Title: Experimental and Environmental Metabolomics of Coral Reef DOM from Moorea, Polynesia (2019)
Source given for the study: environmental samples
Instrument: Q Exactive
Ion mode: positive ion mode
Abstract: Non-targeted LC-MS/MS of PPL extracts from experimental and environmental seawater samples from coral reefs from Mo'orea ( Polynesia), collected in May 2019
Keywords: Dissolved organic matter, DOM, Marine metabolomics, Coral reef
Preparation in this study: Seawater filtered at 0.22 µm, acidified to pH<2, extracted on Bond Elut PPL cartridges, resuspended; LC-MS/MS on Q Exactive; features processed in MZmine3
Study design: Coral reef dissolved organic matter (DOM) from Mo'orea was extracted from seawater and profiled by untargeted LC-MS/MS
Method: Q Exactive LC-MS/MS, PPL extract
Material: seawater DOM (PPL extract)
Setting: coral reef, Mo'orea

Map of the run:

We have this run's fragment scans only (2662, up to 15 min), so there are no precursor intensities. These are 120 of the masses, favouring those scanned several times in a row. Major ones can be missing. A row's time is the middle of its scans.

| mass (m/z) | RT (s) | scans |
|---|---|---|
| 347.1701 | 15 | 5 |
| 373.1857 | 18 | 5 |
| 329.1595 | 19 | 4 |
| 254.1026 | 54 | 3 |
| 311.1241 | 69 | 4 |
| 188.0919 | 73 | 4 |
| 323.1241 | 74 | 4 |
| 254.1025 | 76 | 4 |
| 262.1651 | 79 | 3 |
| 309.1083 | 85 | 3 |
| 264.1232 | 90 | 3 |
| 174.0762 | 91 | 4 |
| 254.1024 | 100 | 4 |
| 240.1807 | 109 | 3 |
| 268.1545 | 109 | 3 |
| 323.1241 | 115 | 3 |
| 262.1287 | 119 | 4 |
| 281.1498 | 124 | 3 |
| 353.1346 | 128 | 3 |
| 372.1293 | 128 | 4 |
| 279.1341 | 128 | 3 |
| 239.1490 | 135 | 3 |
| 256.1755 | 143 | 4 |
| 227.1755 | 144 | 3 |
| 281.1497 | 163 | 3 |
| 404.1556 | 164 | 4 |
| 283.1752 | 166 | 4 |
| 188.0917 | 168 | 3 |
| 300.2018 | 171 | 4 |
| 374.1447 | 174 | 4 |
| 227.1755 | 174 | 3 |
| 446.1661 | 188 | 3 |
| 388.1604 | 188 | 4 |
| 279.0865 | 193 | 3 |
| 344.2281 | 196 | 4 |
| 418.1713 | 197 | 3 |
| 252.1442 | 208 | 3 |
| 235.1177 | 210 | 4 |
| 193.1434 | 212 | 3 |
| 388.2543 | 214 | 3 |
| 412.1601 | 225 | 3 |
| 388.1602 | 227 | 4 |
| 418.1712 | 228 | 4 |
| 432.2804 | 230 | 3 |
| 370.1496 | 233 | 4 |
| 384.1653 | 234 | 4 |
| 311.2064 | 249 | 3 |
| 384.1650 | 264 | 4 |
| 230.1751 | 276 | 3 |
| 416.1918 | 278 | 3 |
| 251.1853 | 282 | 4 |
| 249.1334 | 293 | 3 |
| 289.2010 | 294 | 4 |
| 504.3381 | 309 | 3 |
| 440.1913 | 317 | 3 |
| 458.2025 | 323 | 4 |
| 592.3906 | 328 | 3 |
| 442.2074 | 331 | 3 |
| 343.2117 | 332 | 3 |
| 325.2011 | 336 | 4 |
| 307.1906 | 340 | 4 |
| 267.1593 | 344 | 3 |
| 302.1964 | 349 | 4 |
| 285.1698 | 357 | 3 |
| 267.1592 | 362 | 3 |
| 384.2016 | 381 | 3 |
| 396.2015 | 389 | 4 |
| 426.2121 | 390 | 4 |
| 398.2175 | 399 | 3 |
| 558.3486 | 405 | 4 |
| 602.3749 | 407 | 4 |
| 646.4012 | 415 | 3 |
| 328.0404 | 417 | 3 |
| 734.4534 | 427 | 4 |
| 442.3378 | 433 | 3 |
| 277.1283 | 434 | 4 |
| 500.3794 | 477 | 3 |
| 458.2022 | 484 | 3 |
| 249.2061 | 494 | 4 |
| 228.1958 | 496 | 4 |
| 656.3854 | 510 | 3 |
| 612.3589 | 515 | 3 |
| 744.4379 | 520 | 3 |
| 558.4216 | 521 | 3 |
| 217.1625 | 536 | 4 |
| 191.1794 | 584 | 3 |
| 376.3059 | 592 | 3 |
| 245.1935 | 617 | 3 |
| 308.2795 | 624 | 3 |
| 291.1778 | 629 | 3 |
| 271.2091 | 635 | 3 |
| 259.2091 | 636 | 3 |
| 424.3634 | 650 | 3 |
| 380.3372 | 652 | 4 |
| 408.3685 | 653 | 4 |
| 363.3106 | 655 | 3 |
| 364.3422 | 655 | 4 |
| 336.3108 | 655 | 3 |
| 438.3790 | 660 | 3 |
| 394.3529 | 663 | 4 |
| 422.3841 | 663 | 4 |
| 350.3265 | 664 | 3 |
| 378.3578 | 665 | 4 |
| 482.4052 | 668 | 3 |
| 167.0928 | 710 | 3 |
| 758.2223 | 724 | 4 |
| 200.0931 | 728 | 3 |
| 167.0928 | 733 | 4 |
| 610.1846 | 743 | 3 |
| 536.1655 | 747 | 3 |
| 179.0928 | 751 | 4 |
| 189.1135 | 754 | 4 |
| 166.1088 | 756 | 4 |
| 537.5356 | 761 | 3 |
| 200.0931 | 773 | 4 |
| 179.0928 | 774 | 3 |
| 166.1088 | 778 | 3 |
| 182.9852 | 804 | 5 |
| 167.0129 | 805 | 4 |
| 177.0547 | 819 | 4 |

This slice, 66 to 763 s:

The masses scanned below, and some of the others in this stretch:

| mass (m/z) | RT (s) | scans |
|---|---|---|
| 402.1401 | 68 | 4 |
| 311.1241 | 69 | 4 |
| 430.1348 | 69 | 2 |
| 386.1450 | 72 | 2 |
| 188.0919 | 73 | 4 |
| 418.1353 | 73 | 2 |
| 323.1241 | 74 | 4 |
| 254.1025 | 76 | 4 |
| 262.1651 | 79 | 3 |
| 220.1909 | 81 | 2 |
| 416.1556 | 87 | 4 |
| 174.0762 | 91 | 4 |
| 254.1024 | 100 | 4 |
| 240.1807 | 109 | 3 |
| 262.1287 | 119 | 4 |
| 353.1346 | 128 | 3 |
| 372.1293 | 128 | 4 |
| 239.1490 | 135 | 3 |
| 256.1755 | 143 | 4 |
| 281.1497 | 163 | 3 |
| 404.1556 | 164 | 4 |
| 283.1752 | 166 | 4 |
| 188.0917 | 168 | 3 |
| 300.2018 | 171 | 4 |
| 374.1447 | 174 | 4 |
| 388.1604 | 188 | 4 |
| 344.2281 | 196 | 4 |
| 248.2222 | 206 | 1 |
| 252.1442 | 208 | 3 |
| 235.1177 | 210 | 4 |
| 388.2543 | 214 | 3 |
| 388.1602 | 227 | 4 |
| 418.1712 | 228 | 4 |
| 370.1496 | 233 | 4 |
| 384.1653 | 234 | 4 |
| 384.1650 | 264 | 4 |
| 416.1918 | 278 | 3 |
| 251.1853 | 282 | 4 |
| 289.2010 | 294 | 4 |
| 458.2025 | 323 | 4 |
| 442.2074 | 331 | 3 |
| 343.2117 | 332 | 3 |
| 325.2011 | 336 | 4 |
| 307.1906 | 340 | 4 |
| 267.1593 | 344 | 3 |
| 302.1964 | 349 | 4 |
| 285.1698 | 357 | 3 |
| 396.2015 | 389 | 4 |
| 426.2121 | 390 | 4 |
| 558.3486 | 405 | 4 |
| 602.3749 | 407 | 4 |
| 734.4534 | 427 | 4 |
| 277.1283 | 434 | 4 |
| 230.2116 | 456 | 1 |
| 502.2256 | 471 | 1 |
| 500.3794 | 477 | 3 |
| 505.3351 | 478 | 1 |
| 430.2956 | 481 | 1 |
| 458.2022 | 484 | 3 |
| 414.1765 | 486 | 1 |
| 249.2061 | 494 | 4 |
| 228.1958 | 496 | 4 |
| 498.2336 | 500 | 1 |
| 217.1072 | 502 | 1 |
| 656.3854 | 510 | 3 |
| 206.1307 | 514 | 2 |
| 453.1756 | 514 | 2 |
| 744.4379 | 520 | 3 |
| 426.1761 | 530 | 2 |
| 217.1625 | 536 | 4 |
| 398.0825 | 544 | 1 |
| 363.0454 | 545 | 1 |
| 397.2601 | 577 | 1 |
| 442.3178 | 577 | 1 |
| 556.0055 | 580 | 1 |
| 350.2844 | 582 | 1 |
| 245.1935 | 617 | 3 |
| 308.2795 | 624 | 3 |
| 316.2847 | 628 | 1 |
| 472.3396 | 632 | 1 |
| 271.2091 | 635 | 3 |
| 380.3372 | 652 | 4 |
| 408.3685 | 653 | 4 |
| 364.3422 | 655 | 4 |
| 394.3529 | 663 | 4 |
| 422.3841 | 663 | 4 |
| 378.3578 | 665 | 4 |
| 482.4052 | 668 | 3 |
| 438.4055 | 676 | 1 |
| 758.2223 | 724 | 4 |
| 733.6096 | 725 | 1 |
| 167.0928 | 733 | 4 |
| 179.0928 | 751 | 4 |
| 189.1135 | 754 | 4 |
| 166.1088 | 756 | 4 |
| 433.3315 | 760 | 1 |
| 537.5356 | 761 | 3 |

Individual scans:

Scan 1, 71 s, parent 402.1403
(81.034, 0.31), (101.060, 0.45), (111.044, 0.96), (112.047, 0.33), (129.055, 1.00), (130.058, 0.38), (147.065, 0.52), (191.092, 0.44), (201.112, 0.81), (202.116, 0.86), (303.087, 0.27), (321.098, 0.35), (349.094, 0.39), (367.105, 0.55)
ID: Ion C17H24NO10+, likely [M+NH4]+ of C17H20O10; structure open. (p = 0.89).
Peaks:
  81.034 = C5H5O+
  101.060 = C5H9O2+
  111.044 = C6H7O2+
  129.055 = C6H9O3+
  147.065 = C6H11O4+
  191.092 = C8H15O5+
  201.112 = C10H17O4+
  303.087 = C16H15O6+

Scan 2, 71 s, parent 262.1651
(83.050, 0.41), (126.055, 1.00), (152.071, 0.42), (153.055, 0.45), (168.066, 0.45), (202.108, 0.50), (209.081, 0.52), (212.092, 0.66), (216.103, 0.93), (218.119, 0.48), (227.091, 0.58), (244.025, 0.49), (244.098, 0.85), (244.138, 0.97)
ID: The ion is C12H24NO5+. This scan alone may not settle the call.

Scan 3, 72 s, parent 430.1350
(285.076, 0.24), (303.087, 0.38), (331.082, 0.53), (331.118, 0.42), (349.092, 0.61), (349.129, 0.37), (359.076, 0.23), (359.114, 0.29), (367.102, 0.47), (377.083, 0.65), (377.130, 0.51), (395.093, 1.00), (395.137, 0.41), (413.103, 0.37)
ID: Ion C18H24NO11+, likely [M+NH4]+ of C18H20O11; structure open. (p = 0.97).
Peaks:
  285.076 = C16H13O5+
  303.087 = C16H15O6+
  331.082 = C17H15O7+
  349.092 = C17H17O8+
  359.076 = C18H15O8+
  367.102 = C17H19O9+

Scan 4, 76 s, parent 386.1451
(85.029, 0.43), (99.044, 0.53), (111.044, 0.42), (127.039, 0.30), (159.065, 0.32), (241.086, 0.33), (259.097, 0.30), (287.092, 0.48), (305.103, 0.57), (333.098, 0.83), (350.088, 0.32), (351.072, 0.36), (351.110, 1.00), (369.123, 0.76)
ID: Ion C17H24NO9+, likely [M+NH4]+ of C17H20O9; structure open. (p = 0.95).
Peaks:
  85.029 = C4H5O2+
  99.044 = C5H7O2+
  111.044 = C6H7O2+
  127.039 = C6H7O3+
  159.065 = C7H11O4+
  241.086 = C15H13O3+
  259.097 = C15H15O4+
  287.092 = C16H15O5+
  305.103 = C16H17O6+
  333.098 = C17H17O7+

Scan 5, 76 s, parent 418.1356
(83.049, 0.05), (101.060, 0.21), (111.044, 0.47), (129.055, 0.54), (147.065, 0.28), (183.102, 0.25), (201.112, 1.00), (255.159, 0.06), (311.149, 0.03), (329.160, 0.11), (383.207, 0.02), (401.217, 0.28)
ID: Ion C17H24NO11+, likely [M+NH4]+ of C17H20O11; structure open. This scan alone may not settle the call. (p = 0.83).
Peaks:
  83.049 = C5H7O+
  101.060 = C5H9O2+
  111.044 = C6H7O2+
  129.055 = C6H9O3+
  147.065 = C6H11O4+
  183.102 = C10H15O3+
  201.112 = C10H17O4+
  255.159 = C14H23O4+

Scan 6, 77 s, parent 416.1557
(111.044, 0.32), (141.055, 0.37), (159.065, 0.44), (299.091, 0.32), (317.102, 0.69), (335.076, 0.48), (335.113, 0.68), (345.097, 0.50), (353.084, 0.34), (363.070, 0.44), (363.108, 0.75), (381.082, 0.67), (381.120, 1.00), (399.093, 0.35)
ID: Ion C18H26NO10+, likely [M+NH4]+ of C18H22O10; structure open. (p = 0.98).
Peaks:
  111.044 = C6H7O2+
  141.055 = C7H9O3+
  159.065 = C7H11O4+
  299.091 = C17H15O5+
  317.102 = C17H17O6+
  335.076 = C16H15O8+
  335.113 = C17H19O7+
  345.097 = C18H17O7+
  363.108 = C18H19O8+

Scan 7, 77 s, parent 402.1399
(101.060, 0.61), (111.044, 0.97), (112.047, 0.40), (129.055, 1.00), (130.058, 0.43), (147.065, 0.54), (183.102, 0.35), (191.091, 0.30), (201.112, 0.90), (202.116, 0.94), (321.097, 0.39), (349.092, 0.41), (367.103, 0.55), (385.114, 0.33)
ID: Ion C17H24NO10+, likely [M+NH4]+ of C17H20O10; structure open. (p = 0.89).
Peaks:
  101.060 = C5H9O2+
  111.044 = C6H7O2+
  129.055 = C6H9O3+
  147.065 = C6H11O4+
  183.102 = C10H15O3+
  191.091 = C8H15O5+
  201.112 = C10H17O4+
  321.097 = C16H17O7+
  349.092 = C17H17O8+
  367.103 = C17H19O9+
  385.114 = C17H21O10+

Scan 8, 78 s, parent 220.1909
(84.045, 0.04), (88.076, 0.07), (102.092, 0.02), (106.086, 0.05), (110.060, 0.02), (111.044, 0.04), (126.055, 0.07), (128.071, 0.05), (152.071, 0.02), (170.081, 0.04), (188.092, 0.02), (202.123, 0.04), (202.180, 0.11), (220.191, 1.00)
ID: The ion is C11H26NO3+.

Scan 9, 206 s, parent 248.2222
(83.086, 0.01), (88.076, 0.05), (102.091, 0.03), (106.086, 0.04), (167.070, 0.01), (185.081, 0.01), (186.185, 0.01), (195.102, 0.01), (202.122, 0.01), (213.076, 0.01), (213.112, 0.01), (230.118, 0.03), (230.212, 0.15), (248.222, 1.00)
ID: Tentatively 9-[bis(2-hydroxyethyl)amino]nonan-1-ol, OCCCCCCCCCN(CCO)CCO (C13H29NO3, [M+H]+). (p = 0.52).
Peaks:
  83.086 = C6H11+
  88.076 = C4H10NO+
  102.091 = C5H12NO+
  106.086 = C4H12NO2+
  186.185 = C11H24NO+
  230.212 = C13H28NO2+
  248.222 = C13H30NO3+ precursor
Structure candidates for C13H29NO3 [M+H]+, most likely first:
  9-[bis(2-hydroxyethyl)amino]nonan-1-ol, OCCCCCCCCCN(CCO)CCO: 0.52
  something else: 0.48

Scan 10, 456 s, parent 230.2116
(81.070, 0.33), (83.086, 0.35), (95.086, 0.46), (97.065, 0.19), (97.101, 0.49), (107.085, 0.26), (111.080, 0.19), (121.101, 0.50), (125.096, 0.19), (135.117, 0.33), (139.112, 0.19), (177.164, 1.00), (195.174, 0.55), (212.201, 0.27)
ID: The ion is C13H28NO2+. (p = 0.99).
Peaks:
  81.070 = C6H9+
  83.086 = C6H11+
  95.086 = C7H11+
  97.065 = C6H9O+
  97.101 = C7H13+
  107.085 = C8H11+
  111.080 = C7H11O+
  121.101 = C9H13+
  125.096 = C8H13O+
  135.117 = C10H15+
  177.164 = C13H21+
  195.174 = C13H23O+
  212.201 = C13H26NO+

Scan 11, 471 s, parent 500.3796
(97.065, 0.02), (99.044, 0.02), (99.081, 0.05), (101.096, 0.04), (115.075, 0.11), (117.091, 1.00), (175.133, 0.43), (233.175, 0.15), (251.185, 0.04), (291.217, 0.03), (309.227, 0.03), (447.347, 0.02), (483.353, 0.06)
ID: Likely PPG (8), CC(O)COC(C)COC(C)COC(C)COC(C)COC(C)COC(C)COC(C)CO (C24H50O9, [M+NH4]+). (p = 0.77). Likely class: Organooxygen compounds.
Peaks:
  99.081 = C6H11O+
  101.096 = C6H13O+
  115.075 = C6H11O2+
  117.091 = C6H13O2+
  175.133 = C9H19O3+
  233.175 = C12H25O4+
  483.353 = C24H51O9+
Structure candidates for C24H50O9 [M+NH4]+, most likely first:
  PPG (8), CC(O)COC(C)COC(C)COC(C)COC(C)COC(C)COC(C)COC(C)CO: 0.77
  OCCCOCCCOCCCOCCCOCCCOCCCOCCCOCCCO: 0.05
  CC(O)COC(C)COC(C)COC(C)COCC(C)OCC(C)OCC(C)OCC(C)O: 0.04
  something else: 0.14

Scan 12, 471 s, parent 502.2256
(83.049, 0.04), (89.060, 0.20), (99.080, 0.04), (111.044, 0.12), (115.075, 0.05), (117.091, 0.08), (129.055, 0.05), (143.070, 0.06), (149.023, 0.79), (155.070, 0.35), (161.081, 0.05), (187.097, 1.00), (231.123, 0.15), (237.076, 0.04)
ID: Best ion formula, uncertain: C21H37NNaO11+. This ion alone may not settle the call. (p = 0.60).
Peaks:
  89.060 = C4H9O2+
  99.080 = C6H11O+
  111.044 = C6H7O2+
  115.075 = C6H11O2+
  117.091 = C6H13O2+
  129.055 = C6H9O3+
  143.070 = C7H11O3+
  149.023 = C8H5O3+
  155.070 = C8H11O3+
  161.081 = C7H13O4+
  187.097 = C9H15O4+
  231.123 = C11H19O5+

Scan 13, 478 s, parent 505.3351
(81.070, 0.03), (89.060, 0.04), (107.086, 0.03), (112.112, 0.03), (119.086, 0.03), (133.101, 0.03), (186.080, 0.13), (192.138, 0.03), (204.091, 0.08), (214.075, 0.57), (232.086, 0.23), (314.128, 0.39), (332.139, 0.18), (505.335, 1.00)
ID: Comes out with scan 11, and together they fit one molecule, C24H50O9, as [M+NH4]+ there and [M+Na]+ here. That would make the ion C24H50NaO9+.

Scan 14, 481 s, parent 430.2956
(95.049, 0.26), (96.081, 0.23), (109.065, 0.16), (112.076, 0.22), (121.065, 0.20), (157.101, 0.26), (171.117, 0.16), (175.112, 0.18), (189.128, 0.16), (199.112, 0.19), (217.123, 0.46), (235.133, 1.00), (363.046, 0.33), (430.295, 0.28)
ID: The ion is C26H40NO4+. This scan alone may not settle the call. (p = 0.96).
Peaks:
  95.049 = C6H7O+
  96.081 = C6H10N+
  109.065 = C7H9O+
  112.076 = C6H10NO+
  121.065 = C8H9O+
  157.101 = C12H13+
  171.117 = C13H15+
  175.112 = C12H15O+
  189.128 = C13H17O+
  199.112 = C14H15O+
  217.123 = C14H17O2+
  235.133 = C14H19O3+
  430.295 = C26H40NO4+ precursor

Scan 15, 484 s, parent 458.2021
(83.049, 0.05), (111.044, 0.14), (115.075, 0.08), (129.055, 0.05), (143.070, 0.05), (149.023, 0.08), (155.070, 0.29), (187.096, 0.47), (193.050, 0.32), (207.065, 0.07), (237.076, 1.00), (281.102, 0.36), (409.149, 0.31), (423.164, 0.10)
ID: Ion C21H32NO10+, likely [M+NH4]+ of C21H28O10; structure open. (p = 0.87).
Peaks:
  83.049 = C5H7O+
  111.044 = C6H7O2+
  115.075 = C6H11O2+
  129.055 = C6H9O3+
  143.070 = C7H11O3+
  149.023 = C8H5O3+
  155.070 = C8H11O3+
  187.096 = C9H15O4+
  193.050 = C10H9O4+
  207.065 = C11H11O4+
  237.076 = C12H13O5+
  281.102 = C14H17O6+
  409.149 = C20H25O9+
  423.164 = C21H27O9+

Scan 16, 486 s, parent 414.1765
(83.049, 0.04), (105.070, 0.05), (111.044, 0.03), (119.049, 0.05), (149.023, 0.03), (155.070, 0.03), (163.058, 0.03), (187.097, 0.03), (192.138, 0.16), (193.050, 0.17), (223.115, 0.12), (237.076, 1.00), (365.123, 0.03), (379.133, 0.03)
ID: Ion C19H28NO9+, likely [M+NH4]+ of C19H24O9; structure open. This scan alone may not settle the call. (p = 0.88).
Peaks:
  105.070 = C8H9+
  119.049 = C8H7O+
  192.138 = C12H18NO+
  193.050 = C10H9O4+
  237.076 = C12H13O5+

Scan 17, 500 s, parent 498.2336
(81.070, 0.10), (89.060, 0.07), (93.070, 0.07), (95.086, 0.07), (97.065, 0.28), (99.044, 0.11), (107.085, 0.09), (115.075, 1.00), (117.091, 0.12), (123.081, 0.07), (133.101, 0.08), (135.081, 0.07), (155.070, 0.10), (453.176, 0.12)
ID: Best ion formula, uncertain: C24H36NO10+. (p = 0.75).
Peaks:
  81.070 = C6H9+
  89.060 = C4H9O2+
  93.070 = C7H9+
  95.086 = C7H11+
  97.065 = C6H9O+
  99.044 = C5H7O2+
  107.085 = C8H11+
  115.075 = C6H11O2+
  117.091 = C6H13O2+
  123.081 = C8H11O+
  133.101 = C10H13+
  135.081 = C9H11O+
  155.070 = C8H11O3+
  453.176 = C22H29O10+

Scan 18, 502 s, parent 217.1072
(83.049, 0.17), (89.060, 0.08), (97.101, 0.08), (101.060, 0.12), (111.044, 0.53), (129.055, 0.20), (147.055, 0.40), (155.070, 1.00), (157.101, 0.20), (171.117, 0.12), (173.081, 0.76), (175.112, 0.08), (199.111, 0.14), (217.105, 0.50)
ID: Candidate ion formulas, none certain: C10H17O5+, score 0.83. Top candidate: [M+H]+ of C10H16O5. If C10H17O5+: fragment formulas: 173.081 C8H13O4+, 155.070 C8H11O3+, 129.055 C6H9O3+, 111.044 C6H7O2+, 101.060 C5H9O2+, 97.101 C7H13+, 89.060 C4H9O2+, 83.049 C5H7O+.

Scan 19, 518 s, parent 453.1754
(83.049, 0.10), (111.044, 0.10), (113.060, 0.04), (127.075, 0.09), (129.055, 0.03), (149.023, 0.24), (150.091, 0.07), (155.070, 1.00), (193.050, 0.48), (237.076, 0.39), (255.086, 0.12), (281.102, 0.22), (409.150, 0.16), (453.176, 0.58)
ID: Best ion formula, uncertain: C22H29O10+. (p = 0.81).
Peaks:
  83.049 = C5H7O+
  111.044 = C6H7O2+
  113.060 = C6H9O2+
  127.075 = C7H11O2+
  149.023 = C8H5O3+
  155.070 = C8H11O3+
  193.050 = C10H9O4+
  237.076 = C12H13O5+
  255.086 = C12H15O6+
  281.102 = C14H17O6+
  409.150 = C20H25O9+
  453.176 = C22H29O10+ precursor

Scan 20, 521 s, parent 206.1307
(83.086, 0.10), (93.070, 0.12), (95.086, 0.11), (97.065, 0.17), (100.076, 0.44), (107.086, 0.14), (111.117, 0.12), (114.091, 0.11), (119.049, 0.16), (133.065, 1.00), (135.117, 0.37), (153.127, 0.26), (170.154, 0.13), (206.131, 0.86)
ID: [M+H]+ of C10H20ClNO; a weak lead is 10-chlorodecanamide, NC(=O)CCCCCCCCCCl or something close to it. (p = 0.50).
Peaks:
  83.086 = C6H11+
  93.070 = C7H9+
  95.086 = C7H11+
  97.065 = C6H9O+
  100.076 = C5H10NO+
  107.086 = C8H11+
  111.117 = C8H15+
  114.091 = C6H12NO+
  170.154 = C10H20NO+
  206.131 = C10H21ClNO+ precursor
Structure candidates for C10H20ClNO [M+H]+, most likely first:
  10-chlorodecanamide, NC(=O)CCCCCCCCCCl: 0.33
  something else: 0.67

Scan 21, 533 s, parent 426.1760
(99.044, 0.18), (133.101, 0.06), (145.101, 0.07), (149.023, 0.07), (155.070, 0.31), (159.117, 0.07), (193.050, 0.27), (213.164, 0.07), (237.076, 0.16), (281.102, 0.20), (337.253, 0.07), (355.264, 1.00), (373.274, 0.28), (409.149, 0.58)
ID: The ion is C20H28NO9+. (p = 0.92).
Peaks:
  99.044 = C5H7O2+
  133.101 = C10H13+
  145.101 = C11H13+
  149.023 = C8H5O3+
  155.070 = C8H11O3+
  159.117 = C12H15+
  193.050 = C10H9O4+
  213.164 = C16H21+
  237.076 = C12H13O5+
  281.102 = C14H17O6+
  409.149 = C20H25O9+

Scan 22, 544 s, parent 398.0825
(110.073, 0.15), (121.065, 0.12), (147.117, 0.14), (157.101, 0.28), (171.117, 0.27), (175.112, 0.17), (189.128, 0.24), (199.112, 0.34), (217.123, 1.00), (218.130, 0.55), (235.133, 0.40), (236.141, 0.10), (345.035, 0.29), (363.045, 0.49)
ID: Candidate ion formulas, none certain: C17H21NO6PS+, score 0.31; C18H21ClNO5S+, score 0.10. Precursor loses H2O + NH3 to 363.045. Small ions: 171.117 C13H15+, 157.101 C12H13+, 147.117 C11H15+, 121.065 C8H9O+.

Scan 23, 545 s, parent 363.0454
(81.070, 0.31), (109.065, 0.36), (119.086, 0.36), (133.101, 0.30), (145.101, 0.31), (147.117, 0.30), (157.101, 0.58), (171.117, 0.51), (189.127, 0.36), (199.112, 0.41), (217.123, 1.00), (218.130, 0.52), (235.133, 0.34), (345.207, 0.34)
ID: Small ions: 157.101 C12H13+, 147.117 C11H15+, 145.101 C11H13+, 133.101 C10H13+, 119.086 C9H11+, 109.065 C7H9O+, 81.070 C6H9+.

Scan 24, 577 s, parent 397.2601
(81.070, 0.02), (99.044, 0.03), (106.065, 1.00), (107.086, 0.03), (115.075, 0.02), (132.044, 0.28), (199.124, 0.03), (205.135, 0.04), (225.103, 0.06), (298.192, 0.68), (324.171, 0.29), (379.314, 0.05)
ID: Tentatively CCCCNC(=O)Nc1ccc(Cc2ccc(NC(=O)NCCCC)cc2)cc1 (C23H32N4O2, [M+H]+). (p = 0.51).
Peaks:
  106.065 = C7H8N+
  132.044 = C8H6NO+
  225.103 = C14H13N2O+
  298.192 = C18H24N3O+
  324.171 = C19H22N3O2+
Structure candidates for C23H32N4O2 [M+H]+, most likely first:
  CCCCNC(=O)Nc1ccc(Cc2ccc(NC(=O)NCCCC)cc2)cc1: 0.51
  CC(C)CNC(=O)Nc1ccc(Cc2ccc(NC(=O)NCC(C)C)cc2)cc1: 0.13
  something else: 0.36

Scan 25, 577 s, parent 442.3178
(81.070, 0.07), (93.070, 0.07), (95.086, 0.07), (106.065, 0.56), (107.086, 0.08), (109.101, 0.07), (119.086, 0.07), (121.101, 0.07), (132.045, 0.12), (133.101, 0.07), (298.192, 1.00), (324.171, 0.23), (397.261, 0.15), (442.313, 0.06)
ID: Precursor loses C2H7N to 397.261. Small ions: 133.101 C10H13+, 121.101 C9H13+, 119.086 C9H11+, 109.101 C8H13+, 107.086 C8H11+, 106.065 C7H8N+, 95.086 C7H11+, 93.070 C7H9+, 81.070 C6H9+.

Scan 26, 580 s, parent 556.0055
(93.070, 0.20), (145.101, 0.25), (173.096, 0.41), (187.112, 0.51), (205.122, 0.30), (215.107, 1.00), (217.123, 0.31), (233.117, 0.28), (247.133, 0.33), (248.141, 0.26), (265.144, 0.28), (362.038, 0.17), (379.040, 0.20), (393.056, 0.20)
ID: Small ions: 145.101 C11H13+, 93.070 C7H9+.

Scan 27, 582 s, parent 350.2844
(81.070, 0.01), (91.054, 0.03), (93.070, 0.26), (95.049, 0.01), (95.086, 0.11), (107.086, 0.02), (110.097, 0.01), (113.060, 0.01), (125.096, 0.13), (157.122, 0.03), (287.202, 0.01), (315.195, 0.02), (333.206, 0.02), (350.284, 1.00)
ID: Small ions: 125.096 C8H13O+, 107.086 C8H11+, 95.086 C7H11+, 93.070 C7H9+, 91.054 C7H7+, 81.070 C6H9+.

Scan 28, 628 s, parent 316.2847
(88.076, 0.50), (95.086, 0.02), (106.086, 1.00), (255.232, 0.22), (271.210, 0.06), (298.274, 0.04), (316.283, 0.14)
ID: Ion C18H38NO3+, likely [M+H]+ of C18H37NO3; structure open. (p = 1.00).
Peaks:
  88.076 = C4H10NO+
  106.086 = C4H12NO2+
  255.232 = C16H31O2+
  316.283 = C18H38NO3+ precursor

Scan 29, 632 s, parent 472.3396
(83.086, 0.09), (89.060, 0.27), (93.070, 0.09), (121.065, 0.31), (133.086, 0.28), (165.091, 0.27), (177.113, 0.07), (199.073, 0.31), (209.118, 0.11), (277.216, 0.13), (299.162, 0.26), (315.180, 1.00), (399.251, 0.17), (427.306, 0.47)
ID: Small ions: 133.086 C6H13O3+, 121.065 C8H9O+, 93.070 C7H9+, 89.060 C4H9O2+, 83.086 C6H11+.

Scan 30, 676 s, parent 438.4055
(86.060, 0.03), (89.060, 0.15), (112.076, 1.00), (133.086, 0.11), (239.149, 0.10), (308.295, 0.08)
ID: Small ions: 133.086 C6H13O3+, 112.076 C6H10NO+, 89.060 C4H9O2+.

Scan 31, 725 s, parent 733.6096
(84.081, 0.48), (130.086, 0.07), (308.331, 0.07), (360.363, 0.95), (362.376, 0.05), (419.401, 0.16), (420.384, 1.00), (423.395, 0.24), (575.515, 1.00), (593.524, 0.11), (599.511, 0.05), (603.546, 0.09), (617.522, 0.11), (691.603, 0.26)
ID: Best ion formula, uncertain: C44H81N2O6+. (p = 0.51).
Peaks:
  84.081 = C5H10N+
  130.086 = C6H12NO2+
  308.331 = C21H42N+
  360.363 = C25H46N+
  419.401 = C27H51N2O+
  420.384 = C27H50NO2+
  423.395 = C26H51N2O2+
  575.515 = C36H67N2O3+
  593.524 = C36H69N2O4+
  603.546 = C38H71N2O3+

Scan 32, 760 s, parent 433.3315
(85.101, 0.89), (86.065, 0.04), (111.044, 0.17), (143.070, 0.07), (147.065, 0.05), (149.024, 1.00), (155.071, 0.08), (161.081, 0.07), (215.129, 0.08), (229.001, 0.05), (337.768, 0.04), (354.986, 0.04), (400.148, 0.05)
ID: Best ion formula, uncertain: C27H45O4+. (p = 0.85).
Peaks:
  85.101 = C6H13+
  111.044 = C6H7O2+
  143.070 = C7H11O3+
  147.065 = C6H11O4+
  149.024 = C8H5O3+
  155.071 = C8H11O3+
  161.081 = C7H13O4+

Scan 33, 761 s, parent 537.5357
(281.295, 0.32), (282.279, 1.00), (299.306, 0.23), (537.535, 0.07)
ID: Likely N-[2-(hexadecanoylamino)ethyl]hexadecanamide, CCCCCCCCCCCCCCCC(=O)NCCNC(=O)CCCCCCCCCCCCCCC or a close isomer (C34H68N2O2, [M+H]+). (p = 0.73).
Peaks:
  281.295 = C18H37N2+
  282.279 = C18H36NO+
  299.306 = C18H39N2O+
  537.535 = C34H69N2O2+ precursor

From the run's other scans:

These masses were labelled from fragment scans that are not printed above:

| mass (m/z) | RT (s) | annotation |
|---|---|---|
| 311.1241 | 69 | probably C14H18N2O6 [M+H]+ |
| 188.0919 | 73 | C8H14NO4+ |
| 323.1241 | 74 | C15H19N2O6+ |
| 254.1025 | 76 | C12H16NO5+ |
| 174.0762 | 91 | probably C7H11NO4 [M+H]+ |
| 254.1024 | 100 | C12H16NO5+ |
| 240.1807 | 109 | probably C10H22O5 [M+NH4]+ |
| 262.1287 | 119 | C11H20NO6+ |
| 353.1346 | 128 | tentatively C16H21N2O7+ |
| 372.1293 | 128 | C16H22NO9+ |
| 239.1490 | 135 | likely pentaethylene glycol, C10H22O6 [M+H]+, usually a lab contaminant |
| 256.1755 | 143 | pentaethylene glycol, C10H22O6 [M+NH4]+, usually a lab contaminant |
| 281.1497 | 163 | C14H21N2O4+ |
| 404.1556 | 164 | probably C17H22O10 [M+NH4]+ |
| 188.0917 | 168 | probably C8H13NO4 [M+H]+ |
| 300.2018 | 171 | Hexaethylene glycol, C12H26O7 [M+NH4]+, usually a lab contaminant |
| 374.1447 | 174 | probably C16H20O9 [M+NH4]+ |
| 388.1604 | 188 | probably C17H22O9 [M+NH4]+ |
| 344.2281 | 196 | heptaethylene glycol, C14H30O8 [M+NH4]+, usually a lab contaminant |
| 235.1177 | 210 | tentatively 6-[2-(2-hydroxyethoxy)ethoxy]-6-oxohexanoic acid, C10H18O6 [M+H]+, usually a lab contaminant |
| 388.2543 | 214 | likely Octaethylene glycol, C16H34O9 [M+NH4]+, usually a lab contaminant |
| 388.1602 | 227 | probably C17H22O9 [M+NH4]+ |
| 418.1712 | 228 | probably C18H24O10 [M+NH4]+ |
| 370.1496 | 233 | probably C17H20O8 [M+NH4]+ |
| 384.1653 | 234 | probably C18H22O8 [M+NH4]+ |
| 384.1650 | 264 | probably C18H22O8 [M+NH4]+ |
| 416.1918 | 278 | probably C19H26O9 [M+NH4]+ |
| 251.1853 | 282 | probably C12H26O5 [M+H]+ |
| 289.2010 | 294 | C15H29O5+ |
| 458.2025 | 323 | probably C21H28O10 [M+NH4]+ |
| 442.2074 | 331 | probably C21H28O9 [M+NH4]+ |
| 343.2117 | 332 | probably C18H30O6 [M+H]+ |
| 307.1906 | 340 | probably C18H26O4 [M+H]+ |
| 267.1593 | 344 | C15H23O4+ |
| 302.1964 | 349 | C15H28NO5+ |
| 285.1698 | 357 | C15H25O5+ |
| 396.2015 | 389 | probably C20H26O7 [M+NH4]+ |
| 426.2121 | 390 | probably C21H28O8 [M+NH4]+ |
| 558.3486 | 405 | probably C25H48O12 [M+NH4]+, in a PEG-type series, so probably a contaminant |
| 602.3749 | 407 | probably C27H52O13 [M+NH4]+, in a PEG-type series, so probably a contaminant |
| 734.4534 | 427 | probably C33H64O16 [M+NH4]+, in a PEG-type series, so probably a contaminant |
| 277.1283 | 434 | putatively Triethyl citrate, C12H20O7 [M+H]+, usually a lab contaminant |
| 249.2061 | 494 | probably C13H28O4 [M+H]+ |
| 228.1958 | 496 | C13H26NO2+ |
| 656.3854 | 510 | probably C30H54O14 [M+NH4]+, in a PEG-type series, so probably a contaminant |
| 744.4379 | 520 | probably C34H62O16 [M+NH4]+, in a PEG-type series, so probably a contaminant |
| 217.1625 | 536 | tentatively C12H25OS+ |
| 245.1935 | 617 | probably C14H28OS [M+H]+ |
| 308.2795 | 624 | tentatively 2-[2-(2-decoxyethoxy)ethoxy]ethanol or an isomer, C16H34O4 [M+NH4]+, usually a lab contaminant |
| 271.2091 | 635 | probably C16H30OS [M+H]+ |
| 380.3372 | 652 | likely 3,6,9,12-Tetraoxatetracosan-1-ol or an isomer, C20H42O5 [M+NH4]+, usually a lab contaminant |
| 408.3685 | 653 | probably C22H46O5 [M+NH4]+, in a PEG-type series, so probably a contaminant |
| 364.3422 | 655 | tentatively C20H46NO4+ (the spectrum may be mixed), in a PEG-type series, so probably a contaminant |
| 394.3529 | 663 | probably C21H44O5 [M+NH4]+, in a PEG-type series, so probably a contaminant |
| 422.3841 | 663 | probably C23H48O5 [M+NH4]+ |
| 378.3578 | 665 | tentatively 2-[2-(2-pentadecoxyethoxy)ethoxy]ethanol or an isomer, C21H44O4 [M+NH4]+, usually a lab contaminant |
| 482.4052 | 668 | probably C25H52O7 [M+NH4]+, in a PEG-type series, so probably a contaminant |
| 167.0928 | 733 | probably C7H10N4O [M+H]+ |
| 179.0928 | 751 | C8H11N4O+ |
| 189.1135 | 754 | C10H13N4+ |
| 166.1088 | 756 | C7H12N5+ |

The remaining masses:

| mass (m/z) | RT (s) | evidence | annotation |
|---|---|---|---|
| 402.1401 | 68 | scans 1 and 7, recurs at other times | probably C17H20O10 [M+NH4]+ (perhaps background, or a peak's tail) |
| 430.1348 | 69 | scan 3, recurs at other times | probably C18H20O11 [M+NH4]+ (perhaps background, or a peak's tail) |
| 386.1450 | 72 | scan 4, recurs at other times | probably C17H20O9 [M+NH4]+ (perhaps background, or a peak's tail) |
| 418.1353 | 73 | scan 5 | probably C17H20O11 [M+NH4]+ |
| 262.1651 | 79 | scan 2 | probably C12H24NO5+ |
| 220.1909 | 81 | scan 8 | probably C11H26NO3+ |
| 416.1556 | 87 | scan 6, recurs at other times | probably C18H22O10 [M+NH4]+ (perhaps background, or a peak's tail) |
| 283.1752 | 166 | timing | probably [M+H]+ of the molecule that gives 300.2018 (Hexaethylene glycol), usually a lab contaminant |
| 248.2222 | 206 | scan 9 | tentatively 9-[bis(2-hydroxyethyl)amino]nonan-1-ol, C13H29NO3 [M+H]+ |
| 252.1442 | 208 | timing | probably [M+NH4]+ of the molecule that gives 235.1177 (C10H18O6), usually a lab contaminant |
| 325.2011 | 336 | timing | probably [M+H-H2O]+ of the molecule that gives 343.2117 (C18H30O6) |
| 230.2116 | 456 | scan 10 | C13H28NO2+ |
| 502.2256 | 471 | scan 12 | tentatively C21H37NNaO11+ |
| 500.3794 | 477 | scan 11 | likely PPG (8), C24H50O9 [M+NH4]+, usually a lab contaminant |
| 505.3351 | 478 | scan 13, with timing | probably [M+Na]+ of the molecule that gives 500.3794 (likely PPG (8)), usually a lab contaminant |
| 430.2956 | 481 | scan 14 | probably C26H40NO4+ |
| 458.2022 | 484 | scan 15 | probably C21H28O10 [M+NH4]+ |
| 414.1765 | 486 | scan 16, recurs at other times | probably C19H24O9 [M+NH4]+ (perhaps background, or a peak's tail) |
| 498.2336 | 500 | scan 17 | tentatively C24H36NO10+ |
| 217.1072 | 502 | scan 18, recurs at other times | unlabelled (perhaps background, or a peak's tail) |
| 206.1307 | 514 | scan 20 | tentatively 10-chlorodecanamide or an isomer, C10H20ClNO [M+H]+ |
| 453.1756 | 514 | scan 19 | tentatively C22H29O10+ |
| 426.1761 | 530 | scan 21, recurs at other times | C20H28NO9+ (perhaps background, or a peak's tail) |
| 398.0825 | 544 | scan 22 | unlabelled |
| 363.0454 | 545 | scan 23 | unlabelled |
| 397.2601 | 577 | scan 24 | tentatively CCCCNC(=O)Nc1ccc(Cc2ccc(NC(=O)NCCCC)cc2)cc1, C23H32N4O2 [M+H]+, usually a lab contaminant |
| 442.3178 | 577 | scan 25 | unlabelled |
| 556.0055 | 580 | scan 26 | unlabelled |
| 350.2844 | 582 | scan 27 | unlabelled |
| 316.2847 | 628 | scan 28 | probably C18H37NO3 [M+H]+ |
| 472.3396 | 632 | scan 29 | unlabelled |
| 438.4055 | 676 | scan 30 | unlabelled |
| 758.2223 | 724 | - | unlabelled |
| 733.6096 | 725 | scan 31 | tentatively C44H81N2O6+ |
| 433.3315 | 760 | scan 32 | tentatively C27H45O4+ |
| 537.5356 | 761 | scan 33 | likely N-[2-(hexadecanoylamino)ethyl]hexadecanamide or an isomer, C34H68N2O2 [M+H]+, usually a lab contaminant |

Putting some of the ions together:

- At 171 s, 2 masses probably come from one molecule, Hexaethylene glycol (C12H26O7), usually a lab contaminant: 300.2018 [M+NH4]+ and 283.1752 [M+H]+.
- At 210 s, 2 masses probably come from one molecule, tentatively 6-[2-(2-hydroxyethoxy)ethoxy]-6-oxohexanoic acid (C10H18O6), usually a lab contaminant: 235.1177 [M+H]+ and 252.1442 [M+NH4]+.
- At 332 s, 2 masses probably come from one molecule, C18H30O6: 343.2117 [M+H]+ and 325.2011 [M+H-H2O]+.
- At 477 s, 2 masses probably come from one molecule, likely PPG (8) (C24H50O9), usually a lab contaminant: 500.3794 [M+NH4]+ and 505.3351 [M+Na]+.